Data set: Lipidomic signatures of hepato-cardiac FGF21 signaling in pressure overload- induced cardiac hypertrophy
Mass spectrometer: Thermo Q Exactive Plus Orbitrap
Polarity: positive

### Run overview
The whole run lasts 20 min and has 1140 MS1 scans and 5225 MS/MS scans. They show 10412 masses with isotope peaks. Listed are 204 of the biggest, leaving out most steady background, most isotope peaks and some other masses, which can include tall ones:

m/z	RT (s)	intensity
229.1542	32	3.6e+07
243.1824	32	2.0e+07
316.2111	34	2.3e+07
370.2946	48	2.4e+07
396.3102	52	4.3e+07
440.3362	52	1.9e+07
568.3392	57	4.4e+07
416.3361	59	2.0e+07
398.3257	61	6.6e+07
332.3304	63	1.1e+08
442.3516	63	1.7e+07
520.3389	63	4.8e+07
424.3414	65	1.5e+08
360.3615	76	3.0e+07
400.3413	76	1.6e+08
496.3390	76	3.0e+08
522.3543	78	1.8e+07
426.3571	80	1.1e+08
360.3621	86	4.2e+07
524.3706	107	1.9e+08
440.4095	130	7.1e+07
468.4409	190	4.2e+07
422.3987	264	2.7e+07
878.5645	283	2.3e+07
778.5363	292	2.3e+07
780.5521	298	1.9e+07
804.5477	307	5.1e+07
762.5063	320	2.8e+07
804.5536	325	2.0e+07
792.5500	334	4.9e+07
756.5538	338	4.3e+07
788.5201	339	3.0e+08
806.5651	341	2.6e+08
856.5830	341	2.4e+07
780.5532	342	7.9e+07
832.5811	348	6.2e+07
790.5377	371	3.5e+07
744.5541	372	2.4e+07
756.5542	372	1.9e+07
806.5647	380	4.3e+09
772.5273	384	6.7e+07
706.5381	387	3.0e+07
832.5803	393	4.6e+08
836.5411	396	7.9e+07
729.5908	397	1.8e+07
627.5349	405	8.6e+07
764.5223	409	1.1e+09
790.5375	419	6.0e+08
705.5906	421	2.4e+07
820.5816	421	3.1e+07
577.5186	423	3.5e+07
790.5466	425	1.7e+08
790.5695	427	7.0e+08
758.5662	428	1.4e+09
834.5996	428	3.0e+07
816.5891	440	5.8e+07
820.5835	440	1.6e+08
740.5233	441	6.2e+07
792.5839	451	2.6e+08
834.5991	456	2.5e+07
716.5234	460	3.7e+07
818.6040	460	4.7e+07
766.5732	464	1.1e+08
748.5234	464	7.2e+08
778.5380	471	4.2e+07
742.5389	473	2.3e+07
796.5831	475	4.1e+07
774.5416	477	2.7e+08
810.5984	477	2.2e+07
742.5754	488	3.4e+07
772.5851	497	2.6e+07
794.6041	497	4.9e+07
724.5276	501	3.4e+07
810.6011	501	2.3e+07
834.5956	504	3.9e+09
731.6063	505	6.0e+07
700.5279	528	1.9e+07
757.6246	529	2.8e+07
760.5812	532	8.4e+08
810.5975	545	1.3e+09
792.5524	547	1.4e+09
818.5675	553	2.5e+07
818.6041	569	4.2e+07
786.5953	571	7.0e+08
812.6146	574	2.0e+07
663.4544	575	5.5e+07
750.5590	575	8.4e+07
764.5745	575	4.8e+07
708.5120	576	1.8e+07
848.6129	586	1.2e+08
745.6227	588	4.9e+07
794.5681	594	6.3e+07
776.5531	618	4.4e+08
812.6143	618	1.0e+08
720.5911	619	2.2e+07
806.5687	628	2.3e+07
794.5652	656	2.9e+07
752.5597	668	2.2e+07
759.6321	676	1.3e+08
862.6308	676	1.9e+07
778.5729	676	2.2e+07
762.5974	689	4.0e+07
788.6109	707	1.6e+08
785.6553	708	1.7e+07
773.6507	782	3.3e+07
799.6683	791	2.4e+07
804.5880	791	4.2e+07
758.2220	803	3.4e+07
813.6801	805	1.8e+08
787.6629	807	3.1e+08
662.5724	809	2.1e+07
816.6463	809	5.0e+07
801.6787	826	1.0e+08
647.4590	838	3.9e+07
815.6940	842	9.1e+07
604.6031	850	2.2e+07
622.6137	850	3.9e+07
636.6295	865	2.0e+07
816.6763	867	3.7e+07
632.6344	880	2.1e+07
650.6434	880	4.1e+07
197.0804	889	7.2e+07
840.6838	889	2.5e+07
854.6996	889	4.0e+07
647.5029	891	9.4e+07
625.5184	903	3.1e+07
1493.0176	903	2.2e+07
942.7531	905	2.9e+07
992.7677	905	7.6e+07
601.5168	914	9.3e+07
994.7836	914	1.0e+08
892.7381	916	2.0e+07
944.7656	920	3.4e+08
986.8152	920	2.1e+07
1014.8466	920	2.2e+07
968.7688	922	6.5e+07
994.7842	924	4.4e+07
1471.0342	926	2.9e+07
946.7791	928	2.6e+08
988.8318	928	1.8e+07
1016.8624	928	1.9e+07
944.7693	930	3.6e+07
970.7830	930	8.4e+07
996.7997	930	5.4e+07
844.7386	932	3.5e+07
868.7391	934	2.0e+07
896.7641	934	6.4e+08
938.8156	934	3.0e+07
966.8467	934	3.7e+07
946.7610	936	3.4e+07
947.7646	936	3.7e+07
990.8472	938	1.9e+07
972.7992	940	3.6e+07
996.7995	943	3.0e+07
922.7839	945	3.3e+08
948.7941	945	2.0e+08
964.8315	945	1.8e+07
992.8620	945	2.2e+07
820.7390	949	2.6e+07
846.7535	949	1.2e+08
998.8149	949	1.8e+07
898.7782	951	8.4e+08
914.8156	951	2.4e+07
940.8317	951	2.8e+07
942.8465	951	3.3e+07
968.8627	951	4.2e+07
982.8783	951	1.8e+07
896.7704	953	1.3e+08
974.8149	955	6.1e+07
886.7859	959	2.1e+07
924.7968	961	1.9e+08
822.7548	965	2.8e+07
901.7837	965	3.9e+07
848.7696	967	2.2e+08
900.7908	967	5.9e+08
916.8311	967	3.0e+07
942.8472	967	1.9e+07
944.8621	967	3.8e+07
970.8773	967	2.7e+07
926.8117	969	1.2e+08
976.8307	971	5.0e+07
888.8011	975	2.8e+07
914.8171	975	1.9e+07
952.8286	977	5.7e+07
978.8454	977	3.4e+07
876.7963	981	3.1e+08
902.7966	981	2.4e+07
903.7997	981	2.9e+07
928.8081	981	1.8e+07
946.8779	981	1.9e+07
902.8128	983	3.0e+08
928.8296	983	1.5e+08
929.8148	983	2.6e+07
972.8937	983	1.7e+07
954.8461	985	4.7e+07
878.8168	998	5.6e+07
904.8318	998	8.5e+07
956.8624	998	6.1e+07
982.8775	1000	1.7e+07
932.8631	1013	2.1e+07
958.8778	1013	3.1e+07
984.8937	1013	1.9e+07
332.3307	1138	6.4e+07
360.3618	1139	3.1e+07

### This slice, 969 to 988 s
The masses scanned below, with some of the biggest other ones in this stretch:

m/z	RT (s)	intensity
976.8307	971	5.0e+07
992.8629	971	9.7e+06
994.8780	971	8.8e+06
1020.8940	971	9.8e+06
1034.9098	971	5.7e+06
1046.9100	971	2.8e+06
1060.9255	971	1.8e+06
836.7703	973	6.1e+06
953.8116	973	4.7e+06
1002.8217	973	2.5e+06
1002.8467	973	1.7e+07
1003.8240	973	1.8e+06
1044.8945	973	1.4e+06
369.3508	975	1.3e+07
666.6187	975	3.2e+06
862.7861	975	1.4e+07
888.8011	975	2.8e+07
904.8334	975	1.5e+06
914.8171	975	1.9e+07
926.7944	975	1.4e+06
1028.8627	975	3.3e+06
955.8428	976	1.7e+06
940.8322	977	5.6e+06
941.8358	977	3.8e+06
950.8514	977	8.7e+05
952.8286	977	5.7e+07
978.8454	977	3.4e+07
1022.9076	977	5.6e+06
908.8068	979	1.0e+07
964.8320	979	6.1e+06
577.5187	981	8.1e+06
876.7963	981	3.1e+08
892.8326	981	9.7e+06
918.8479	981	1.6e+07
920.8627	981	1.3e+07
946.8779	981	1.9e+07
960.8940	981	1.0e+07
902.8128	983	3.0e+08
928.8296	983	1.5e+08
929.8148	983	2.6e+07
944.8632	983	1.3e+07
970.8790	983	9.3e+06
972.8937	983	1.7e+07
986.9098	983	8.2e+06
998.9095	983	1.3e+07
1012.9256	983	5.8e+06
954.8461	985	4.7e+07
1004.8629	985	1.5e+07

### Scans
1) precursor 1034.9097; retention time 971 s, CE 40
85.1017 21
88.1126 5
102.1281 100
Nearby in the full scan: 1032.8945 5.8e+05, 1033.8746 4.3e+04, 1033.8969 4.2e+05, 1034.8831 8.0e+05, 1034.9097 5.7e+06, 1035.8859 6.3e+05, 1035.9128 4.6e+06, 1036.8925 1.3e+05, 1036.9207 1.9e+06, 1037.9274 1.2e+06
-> Tentative composition C67H120NO6+. Confidence 0.80.
Peak assignments:
  m/z 85.1017 C6H13+

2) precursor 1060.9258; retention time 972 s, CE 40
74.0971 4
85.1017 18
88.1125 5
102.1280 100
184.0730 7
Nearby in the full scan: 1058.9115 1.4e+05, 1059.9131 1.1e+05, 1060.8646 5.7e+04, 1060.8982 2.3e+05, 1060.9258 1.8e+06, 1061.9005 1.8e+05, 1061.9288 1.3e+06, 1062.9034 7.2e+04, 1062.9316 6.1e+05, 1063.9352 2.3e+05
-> Tentative composition C69H122NO6+. The call may need more than this one scan. Confidence 0.81.
Peak assignments:
  m/z 85.1017 C6H13+

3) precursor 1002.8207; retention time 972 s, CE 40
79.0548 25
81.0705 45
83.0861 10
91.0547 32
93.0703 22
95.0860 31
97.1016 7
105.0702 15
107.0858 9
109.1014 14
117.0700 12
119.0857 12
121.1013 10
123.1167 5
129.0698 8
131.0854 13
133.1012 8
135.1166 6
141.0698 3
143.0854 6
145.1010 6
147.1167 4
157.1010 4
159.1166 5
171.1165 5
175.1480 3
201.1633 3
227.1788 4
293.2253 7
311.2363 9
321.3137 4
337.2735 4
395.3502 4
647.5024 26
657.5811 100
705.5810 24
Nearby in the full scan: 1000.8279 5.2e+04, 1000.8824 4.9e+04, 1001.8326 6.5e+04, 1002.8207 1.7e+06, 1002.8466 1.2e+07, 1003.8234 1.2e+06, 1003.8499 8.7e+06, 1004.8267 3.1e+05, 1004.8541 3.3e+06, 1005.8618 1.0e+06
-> Small ions: 145.1010 C11H13+, 143.0854 C11H11+, 135.1166 C10H15+, 133.1012 C10H13+, 131.0854 C10H11+, 129.0698 C10H9+, 121.1013 C9H13+, 119.0857 C9H11+, 117.0700 C9H9+, 109.1014 C8H13+, 107.0858 C8H11+, 105.0702 C8H9+, 97.1016 C7H13+, 95.0860 C7H11+, 93.0703 C7H9+, 91.0547 C7H7+, 83.0861 C6H11+, 81.0705 C6H9+, 79.0548 C6H7+. Possible markers: 91.0547 (benzyl or tropylium). Formula: undetermined. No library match. The spectrum may be mixed.

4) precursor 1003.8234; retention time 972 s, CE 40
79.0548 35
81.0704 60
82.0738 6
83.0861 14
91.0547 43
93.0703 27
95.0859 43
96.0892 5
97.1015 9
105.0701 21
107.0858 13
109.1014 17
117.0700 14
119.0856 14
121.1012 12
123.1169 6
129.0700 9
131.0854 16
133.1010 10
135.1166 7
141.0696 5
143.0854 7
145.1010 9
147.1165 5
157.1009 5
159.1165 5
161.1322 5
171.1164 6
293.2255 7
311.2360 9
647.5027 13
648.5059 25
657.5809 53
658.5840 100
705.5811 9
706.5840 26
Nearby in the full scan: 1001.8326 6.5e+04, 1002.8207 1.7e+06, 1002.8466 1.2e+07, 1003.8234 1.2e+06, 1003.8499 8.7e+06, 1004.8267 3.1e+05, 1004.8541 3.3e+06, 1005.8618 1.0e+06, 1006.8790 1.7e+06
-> Small ions: 159.1165 C12H15+, 157.1009 C12H13+, 147.1165 C11H15+, 145.1010 C11H13+, 143.0854 C11H11+, 135.1166 C10H15+, 133.1010 C10H13+, 131.0854 C10H11+, 129.0700 C10H9+, 123.1169 C9H15+, 121.1012 C9H13+, 119.0856 C9H11+, 117.0700 C9H9+, 109.1014 C8H13+, 107.0858 C8H11+, 105.0701 C8H9+, 97.1015 C7H13+, 95.0859 C7H11+, 93.0703 C7H9+, 91.0547 C7H7+, 83.0861 C6H11+, 81.0704 C6H9+, 79.0548 C6H7+. Possible markers: 91.0547 (benzyl or tropylium). Formula: undetermined. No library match. The spectrum may be mixed.

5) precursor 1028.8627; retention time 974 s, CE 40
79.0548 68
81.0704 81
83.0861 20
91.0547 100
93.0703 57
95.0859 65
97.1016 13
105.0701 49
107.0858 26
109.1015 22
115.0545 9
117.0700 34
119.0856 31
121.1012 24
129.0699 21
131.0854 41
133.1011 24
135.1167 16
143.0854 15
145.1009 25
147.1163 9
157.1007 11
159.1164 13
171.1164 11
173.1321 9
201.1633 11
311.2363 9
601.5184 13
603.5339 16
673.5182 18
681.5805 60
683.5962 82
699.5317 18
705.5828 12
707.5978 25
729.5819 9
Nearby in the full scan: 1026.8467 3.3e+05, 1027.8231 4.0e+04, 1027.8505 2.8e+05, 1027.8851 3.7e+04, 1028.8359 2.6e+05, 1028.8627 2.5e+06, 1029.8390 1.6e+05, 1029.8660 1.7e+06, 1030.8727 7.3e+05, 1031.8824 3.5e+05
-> The ion is C65H115NNaO6+. This ion alone may not settle the call. Confidence 0.95.
Peak assignments:
  m/z 79.0548 C6H7+
  m/z 81.0704 C6H9+
  m/z 83.0861 C6H11+
  m/z 91.0547 C7H7+
  m/z 93.0703 C7H9+
  m/z 95.0859 C7H11+
  m/z 97.1016 C7H13+
  m/z 105.0701 C8H9+
  m/z 107.0858 C8H11+
  m/z 109.1015 C8H13+
  m/z 115.0545 C9H7+
  m/z 117.0700 C9H9+
  m/z 119.0856 C9H11+
  m/z 121.1012 C9H13+
  m/z 129.0699 C10H9+
  m/z 131.0854 C10H11+
  m/z 133.1011 C10H13+
  m/z 135.1167 C10H15+
  m/z 143.0854 C11H11+
  m/z 145.1009 C11H13+
  m/z 147.1163 C11H15+
  m/z 157.1007 C12H13+
  m/z 159.1164 C12H15+
  m/z 171.1164 C13H15+
  m/z 173.1321 C13H17+
  m/z 201.1633 C15H21+
  m/z 673.5182 C43H70NaO4+
  m/z 699.5317 C45H72NaO4+
  m/z 729.5819 C47H78NaO4+

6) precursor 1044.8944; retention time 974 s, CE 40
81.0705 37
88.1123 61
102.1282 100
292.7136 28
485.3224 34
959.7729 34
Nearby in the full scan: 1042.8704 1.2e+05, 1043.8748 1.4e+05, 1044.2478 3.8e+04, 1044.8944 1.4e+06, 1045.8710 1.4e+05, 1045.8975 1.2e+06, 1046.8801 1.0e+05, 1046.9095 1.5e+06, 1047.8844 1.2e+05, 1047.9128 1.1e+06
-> Tentative composition C68H118NO6+. A better scan would help confirm this. Confidence 0.79.
Peak assignments:
  m/z 81.0705 C6H9+
  m/z 485.3224 C37H41+

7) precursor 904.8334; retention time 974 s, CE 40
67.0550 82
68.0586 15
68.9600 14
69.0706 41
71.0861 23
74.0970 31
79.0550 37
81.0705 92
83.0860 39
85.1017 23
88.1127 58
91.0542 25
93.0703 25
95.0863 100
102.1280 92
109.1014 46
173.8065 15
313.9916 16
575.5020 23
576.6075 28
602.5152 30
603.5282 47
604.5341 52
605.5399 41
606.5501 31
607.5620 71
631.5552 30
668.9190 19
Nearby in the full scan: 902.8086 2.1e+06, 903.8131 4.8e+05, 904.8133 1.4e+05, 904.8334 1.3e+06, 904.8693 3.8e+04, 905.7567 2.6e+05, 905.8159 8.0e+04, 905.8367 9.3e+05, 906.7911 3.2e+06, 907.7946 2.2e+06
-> Tentative composition C57H110NO6+. Confidence 0.77.
Peak assignments:
  m/z 67.0550 C5H7+
  m/z 69.0706 C5H9+
  m/z 71.0861 C5H11+
  m/z 79.0550 C6H7+
  m/z 81.0705 C6H9+
  m/z 83.0860 C6H11+
  m/z 85.1017 C6H13+
  m/z 91.0542 C7H7+
  m/z 93.0703 C7H9+
  m/z 95.0863 C7H11+
  m/z 109.1014 C8H13+
  m/z 575.5020 C37H67O4+
  m/z 576.6075 C39H78NO+
  m/z 604.5341 C38H70NO4+
  m/z 605.5399 C38H71NO4+•
  m/z 606.5501 C38H72NO4+
  m/z 631.5552 C40H73NO4+•

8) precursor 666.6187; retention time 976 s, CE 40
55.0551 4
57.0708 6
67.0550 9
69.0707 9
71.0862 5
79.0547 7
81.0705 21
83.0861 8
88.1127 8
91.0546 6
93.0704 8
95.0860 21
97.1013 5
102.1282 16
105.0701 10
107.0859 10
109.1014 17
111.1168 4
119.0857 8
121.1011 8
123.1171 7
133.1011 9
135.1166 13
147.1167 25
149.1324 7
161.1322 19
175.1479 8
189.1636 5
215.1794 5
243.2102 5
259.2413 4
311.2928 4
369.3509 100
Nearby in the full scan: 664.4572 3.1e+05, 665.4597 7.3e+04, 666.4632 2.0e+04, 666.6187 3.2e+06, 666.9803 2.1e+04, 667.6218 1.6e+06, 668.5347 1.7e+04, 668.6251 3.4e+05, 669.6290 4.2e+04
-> The ion is C45H80NO2+. Confidence 1.00. Likely class: Steroids and steroid derivatives.
Peak assignments:
  m/z 55.0551 C4H7+
  m/z 57.0708 C4H9+
  m/z 67.0550 C5H7+
  m/z 69.0707 C5H9+
  m/z 71.0862 C5H11+
  m/z 79.0547 C6H7+
  m/z 81.0705 C6H9+
  m/z 83.0861 C6H11+
  m/z 91.0546 C7H7+
  m/z 93.0704 C7H9+
  m/z 95.0860 C7H11+
  m/z 97.1013 C7H13+
  m/z 105.0701 C8H9+
  m/z 107.0859 C8H11+
  m/z 109.1014 C8H13+
  m/z 119.0857 C9H11+
  m/z 121.1011 C9H13+
  m/z 123.1171 C9H15+
  m/z 133.1011 C10H13+
  m/z 135.1166 C10H15+
  m/z 147.1167 C11H15+
  m/z 149.1324 C11H17+
  m/z 161.1322 C12H17+
  m/z 175.1479 C13H19+
  m/z 189.1636 C14H21+
  m/z 215.1794 C16H23+
  m/z 243.2102 C18H27+
  m/z 369.3509 C27H45+

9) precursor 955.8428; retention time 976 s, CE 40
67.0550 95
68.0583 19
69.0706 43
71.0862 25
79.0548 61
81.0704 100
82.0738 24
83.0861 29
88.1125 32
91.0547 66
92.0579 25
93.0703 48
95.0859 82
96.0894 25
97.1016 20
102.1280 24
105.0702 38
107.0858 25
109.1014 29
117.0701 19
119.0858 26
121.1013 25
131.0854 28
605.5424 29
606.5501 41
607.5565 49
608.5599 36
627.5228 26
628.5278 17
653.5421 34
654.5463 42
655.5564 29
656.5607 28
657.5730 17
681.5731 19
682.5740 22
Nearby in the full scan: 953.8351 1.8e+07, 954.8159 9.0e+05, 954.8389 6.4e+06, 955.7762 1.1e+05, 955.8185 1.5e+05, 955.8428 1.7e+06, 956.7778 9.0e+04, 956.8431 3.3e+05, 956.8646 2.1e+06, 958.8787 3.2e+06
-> The ion is C60H111N2O6+. This ion alone may not settle the call. Confidence 0.92.
Peak assignments:
  m/z 67.0550 C5H7+
  m/z 69.0706 C5H9+
  m/z 71.0862 C5H11+
  m/z 79.0548 C6H7+
  m/z 81.0704 C6H9+
  m/z 83.0861 C6H11+
  m/z 88.1125 C5H14N+
  m/z 91.0547 C7H7+
  m/z 93.0703 C7H9+
  m/z 95.0859 C7H11+
  m/z 97.1016 C7H13+
  m/z 102.1280 C6H16N+
  m/z 105.0702 C8H9+
  m/z 107.0858 C8H11+
  m/z 109.1014 C8H13+
  m/z 117.0701 C9H9+
  m/z 119.0858 C9H11+
  m/z 121.1013 C9H13+
  m/z 131.0854 C10H11+
  m/z 605.5424 C38H71NO4+•
  m/z 607.5565 C41H71N2O+
  m/z 608.5599 C38H74NO4+
  m/z 627.5228 C40H69NO4+•
  m/z 653.5421 C42H71NO4+•
  m/z 654.5463 C42H72NO4+
  m/z 655.5564 C42H73NO4+•
  m/z 656.5607 C42H74NO4+
  m/z 657.5730 C42H75NO4+•
  m/z 681.5731 C44H75NO4+•

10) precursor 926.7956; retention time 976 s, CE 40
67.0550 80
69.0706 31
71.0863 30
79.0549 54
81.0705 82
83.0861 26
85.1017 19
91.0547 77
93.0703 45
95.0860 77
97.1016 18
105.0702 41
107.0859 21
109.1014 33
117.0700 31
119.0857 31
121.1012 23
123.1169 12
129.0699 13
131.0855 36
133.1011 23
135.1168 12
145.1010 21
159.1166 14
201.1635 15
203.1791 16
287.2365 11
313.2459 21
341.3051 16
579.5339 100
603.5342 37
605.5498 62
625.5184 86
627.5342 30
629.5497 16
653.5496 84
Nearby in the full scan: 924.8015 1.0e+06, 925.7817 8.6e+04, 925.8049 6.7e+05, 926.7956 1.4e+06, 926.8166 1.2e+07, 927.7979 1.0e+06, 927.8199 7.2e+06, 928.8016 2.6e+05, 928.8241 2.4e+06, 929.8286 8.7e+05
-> Small ions: 159.1166 C12H15+, 145.1010 C11H13+, 135.1168 C10H15+, 133.1011 C10H13+, 131.0855 C10H11+, 129.0699 C10H9+, 123.1169 C9H15+, 121.1012 C9H13+, 119.0857 C9H11+, 117.0700 C9H9+, 109.1014 C8H13+, 107.0859 C8H11+, 105.0702 C8H9+, 97.1016 C7H13+, 95.0860 C7H11+, 93.0703 C7H9+, 91.0547 C7H7+, 85.1017 C6H13+, 83.0861 C6H11+, 81.0705 C6H9+, 79.0549 C6H7+, 71.0863 C5H11+, 69.0706 C5H9+, 67.0550 C5H7+. Possible markers: 91.0547 (benzyl or tropylium). Formula: undetermined. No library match. The spectrum may be mixed.

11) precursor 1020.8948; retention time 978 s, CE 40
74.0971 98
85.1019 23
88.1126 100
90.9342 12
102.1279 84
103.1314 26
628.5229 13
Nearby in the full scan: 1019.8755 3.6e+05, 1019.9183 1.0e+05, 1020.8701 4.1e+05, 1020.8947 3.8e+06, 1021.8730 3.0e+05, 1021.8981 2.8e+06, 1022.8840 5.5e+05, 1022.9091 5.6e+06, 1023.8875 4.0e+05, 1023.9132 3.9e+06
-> Small ions: 102.1279 C6H16N+, 88.1126 C5H14N+, 85.1019 C6H13+, 74.0971 C4H12N+. Formula: undetermined. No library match.

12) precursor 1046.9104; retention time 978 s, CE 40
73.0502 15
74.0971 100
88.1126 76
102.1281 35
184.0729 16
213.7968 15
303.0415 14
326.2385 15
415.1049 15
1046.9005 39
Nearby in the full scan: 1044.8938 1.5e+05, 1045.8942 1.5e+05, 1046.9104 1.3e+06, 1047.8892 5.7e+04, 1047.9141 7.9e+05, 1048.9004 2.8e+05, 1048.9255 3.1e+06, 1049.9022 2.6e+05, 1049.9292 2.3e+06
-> Tentative composition C68H120NO6+. A better scan would help confirm this. Confidence 0.70.

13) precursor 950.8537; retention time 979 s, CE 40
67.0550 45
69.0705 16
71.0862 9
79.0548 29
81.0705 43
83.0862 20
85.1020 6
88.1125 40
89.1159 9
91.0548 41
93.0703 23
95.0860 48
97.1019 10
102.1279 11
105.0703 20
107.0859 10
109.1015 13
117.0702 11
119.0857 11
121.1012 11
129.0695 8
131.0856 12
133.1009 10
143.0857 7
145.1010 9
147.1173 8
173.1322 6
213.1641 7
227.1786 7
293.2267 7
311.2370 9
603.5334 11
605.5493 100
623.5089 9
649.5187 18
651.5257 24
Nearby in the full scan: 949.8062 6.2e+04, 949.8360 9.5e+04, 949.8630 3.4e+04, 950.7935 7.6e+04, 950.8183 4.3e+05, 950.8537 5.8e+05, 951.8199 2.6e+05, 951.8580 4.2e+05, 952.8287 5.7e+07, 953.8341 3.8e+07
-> Tentative composition C62H112NO5+. This ion alone may not settle the call. Confidence 0.71.
Peak assignments:
  m/z 67.0550 C5H7+
  m/z 69.0705 C5H9+
  m/z 71.0862 C5H11+
  m/z 79.0548 C6H7+
  m/z 81.0705 C6H9+
  m/z 83.0862 C6H11+
  m/z 85.1020 C6H13+
  m/z 88.1125 C5H14N+
  m/z 91.0548 C7H7+
  m/z 93.0703 C7H9+
  m/z 95.0860 C7H11+
  m/z 97.1019 C7H13+
  m/z 102.1279 C6H16N+
  m/z 105.0703 C8H9+
  m/z 107.0859 C8H11+
  m/z 109.1015 C8H13+
  m/z 117.0702 C9H9+
  m/z 119.0857 C9H11+
  m/z 121.1012 C9H13+
  m/z 129.0695 C10H9+
  m/z 131.0856 C10H11+
  m/z 133.1009 C10H13+
  m/z 143.0857 C11H11+
  m/z 145.1010 C11H13+
  m/z 147.1173 C11H15+
  m/z 173.1322 C13H17+
  m/z 213.1641 C16H21+
  m/z 293.2267 C22H29+
  m/z 311.2370 C22H31O+
  m/z 603.5334 C39H71O4+
  m/z 605.5493 C39H73O4+
  m/z 623.5089 C41H67O4+
  m/z 651.5257 C42H69NO4+•

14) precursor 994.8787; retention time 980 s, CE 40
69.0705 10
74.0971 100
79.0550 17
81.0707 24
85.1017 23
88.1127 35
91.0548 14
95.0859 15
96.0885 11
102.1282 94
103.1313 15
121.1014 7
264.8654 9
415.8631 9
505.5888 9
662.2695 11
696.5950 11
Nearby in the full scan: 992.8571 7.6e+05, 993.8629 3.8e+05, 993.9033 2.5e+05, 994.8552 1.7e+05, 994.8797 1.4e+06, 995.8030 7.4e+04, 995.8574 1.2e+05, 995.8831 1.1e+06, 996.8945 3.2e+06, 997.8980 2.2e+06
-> Tentative composition C64H116NO6+. Confidence 0.76.
Peak assignments:
  m/z 69.0705 C5H9+
  m/z 79.0550 C6H7+
  m/z 81.0707 C6H9+
  m/z 85.1017 C6H13+
  m/z 91.0548 C7H7+
  m/z 95.0859 C7H11+
  m/z 121.1014 C9H13+
  m/z 696.5950 C45H78NO4+

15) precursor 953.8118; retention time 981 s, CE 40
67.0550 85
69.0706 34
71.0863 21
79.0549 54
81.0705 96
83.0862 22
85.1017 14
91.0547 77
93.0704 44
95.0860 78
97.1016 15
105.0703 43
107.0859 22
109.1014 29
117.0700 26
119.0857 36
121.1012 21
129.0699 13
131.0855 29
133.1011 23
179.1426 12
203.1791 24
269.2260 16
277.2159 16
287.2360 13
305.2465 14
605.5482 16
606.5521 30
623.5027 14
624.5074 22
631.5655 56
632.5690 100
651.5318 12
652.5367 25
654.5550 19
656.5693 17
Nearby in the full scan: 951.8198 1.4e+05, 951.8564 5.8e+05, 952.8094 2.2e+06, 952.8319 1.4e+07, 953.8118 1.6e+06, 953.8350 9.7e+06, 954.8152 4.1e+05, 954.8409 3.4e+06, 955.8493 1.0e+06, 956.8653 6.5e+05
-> Small ions: 133.1011 C10H13+, 131.0855 C10H11+, 129.0699 C10H9+, 121.1012 C9H13+, 119.0857 C9H11+, 117.0700 C9H9+, 109.1014 C8H13+, 107.0859 C8H11+, 105.0703 C8H9+, 97.1016 C7H13+, 95.0860 C7H11+, 93.0704 C7H9+, 91.0547 C7H7+, 85.1017 C6H13+, 83.0862 C6H11+, 81.0705 C6H9+, 79.0549 C6H7+, 71.0863 C5H11+, 69.0706 C5H9+, 67.0550 C5H7+. Possible markers: 91.0547 (benzyl or tropylium). Formula: undetermined. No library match. The spectrum may be mixed.

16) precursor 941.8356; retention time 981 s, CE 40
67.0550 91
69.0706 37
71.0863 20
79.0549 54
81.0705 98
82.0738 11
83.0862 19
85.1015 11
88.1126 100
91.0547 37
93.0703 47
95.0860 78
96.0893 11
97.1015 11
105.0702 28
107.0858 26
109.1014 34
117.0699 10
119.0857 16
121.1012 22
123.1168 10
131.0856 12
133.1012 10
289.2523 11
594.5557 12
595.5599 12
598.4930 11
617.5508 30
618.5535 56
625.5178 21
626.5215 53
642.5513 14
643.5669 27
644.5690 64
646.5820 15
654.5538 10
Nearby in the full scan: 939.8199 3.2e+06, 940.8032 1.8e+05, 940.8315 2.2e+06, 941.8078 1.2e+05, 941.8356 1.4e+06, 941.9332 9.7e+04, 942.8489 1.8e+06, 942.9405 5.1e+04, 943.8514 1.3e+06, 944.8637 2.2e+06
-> The ion is C60H110NO6+. Confidence 0.92. Likely class: Glycerolipids. What was isolated is the M+1 isotope of that ion.

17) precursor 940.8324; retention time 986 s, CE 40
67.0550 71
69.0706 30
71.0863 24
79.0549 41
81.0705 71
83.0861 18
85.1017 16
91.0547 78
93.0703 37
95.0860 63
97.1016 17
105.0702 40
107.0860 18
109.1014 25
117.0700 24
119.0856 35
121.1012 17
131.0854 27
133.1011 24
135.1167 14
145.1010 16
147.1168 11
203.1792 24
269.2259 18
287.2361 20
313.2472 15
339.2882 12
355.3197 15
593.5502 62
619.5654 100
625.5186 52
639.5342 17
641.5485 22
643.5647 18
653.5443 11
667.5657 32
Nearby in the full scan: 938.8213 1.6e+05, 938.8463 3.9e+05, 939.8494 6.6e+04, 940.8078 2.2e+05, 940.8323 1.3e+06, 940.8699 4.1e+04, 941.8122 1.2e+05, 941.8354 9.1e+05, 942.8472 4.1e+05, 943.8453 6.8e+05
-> Ion C60H110NO6+, likely [M+NH4]+ of C60H106O6; structure open. Confidence 0.97. Likely class: Glycerolipids.
Peak assignments:
  m/z 67.0550 C5H7+
  m/z 69.0706 C5H9+
  m/z 71.0863 C5H11+
  m/z 79.0549 C6H7+
  m/z 81.0705 C6H9+
  m/z 83.0861 C6H11+
  m/z 85.1017 C6H13+
  m/z 91.0547 C7H7+
  m/z 93.0703 C7H9+
  m/z 95.0860 C7H11+
  m/z 97.1016 C7H13+
  m/z 105.0702 C8H9+
  m/z 107.0860 C8H11+
  m/z 109.1014 C8H13+
  m/z 117.0700 C9H9+
  m/z 119.0856 C9H11+
  m/z 121.1012 C9H13+
  m/z 131.0854 C10H11+
  m/z 133.1011 C10H13+
  m/z 135.1167 C10H15+
  m/z 145.1010 C11H13+
  m/z 147.1168 C11H15+
  m/z 203.1792 C15H23+
  m/z 269.2259 C20H29+
  m/z 355.3197 C22H43O3+
  m/z 593.5502 C38H73O4+
  m/z 619.5654 C40H75O4+
  m/z 625.5186 C41H69O4+
  m/z 639.5342 C42H71O4+
  m/z 643.5647 C42H75O4+
  m/z 667.5657 C44H75O4+

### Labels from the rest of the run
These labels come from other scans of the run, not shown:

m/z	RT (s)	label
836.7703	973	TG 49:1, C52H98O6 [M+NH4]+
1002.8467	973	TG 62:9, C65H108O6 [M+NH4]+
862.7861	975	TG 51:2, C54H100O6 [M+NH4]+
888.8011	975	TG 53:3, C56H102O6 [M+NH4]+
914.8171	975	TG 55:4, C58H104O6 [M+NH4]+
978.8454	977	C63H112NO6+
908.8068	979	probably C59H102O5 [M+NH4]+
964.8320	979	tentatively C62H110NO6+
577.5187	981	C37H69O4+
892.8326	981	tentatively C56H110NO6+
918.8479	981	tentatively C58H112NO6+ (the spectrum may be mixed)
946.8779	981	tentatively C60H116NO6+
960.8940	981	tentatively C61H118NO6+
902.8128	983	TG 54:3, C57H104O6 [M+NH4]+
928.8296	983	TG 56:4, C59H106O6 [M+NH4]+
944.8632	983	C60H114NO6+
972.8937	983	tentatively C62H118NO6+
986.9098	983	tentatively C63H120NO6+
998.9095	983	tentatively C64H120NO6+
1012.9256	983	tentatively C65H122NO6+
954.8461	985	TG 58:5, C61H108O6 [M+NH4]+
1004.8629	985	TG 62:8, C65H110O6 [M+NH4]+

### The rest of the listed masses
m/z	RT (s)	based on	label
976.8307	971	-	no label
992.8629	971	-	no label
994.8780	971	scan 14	tentatively C64H116NO6+
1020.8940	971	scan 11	no label
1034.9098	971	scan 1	tentatively C67H120NO6+
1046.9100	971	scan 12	tentatively C68H120NO6+
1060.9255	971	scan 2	tentatively C69H122NO6+
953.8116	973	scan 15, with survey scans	probably an isotope peak of 950.8116
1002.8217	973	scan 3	no label
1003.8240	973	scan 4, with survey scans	probably an isotope peak of 1002.8217
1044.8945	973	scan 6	tentatively C68H118NO6+
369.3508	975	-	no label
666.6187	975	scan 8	C45H80NO2+
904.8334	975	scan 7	tentatively C57H110NO6+
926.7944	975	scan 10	no label
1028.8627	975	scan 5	probably C65H115NNaO6+
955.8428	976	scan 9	probably C60H111N2O6+
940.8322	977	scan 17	probably C60H106O6 [M+NH4]+
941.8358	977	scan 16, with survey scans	probably an isotope peak of 940.8322
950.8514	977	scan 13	tentatively C62H112NO5+
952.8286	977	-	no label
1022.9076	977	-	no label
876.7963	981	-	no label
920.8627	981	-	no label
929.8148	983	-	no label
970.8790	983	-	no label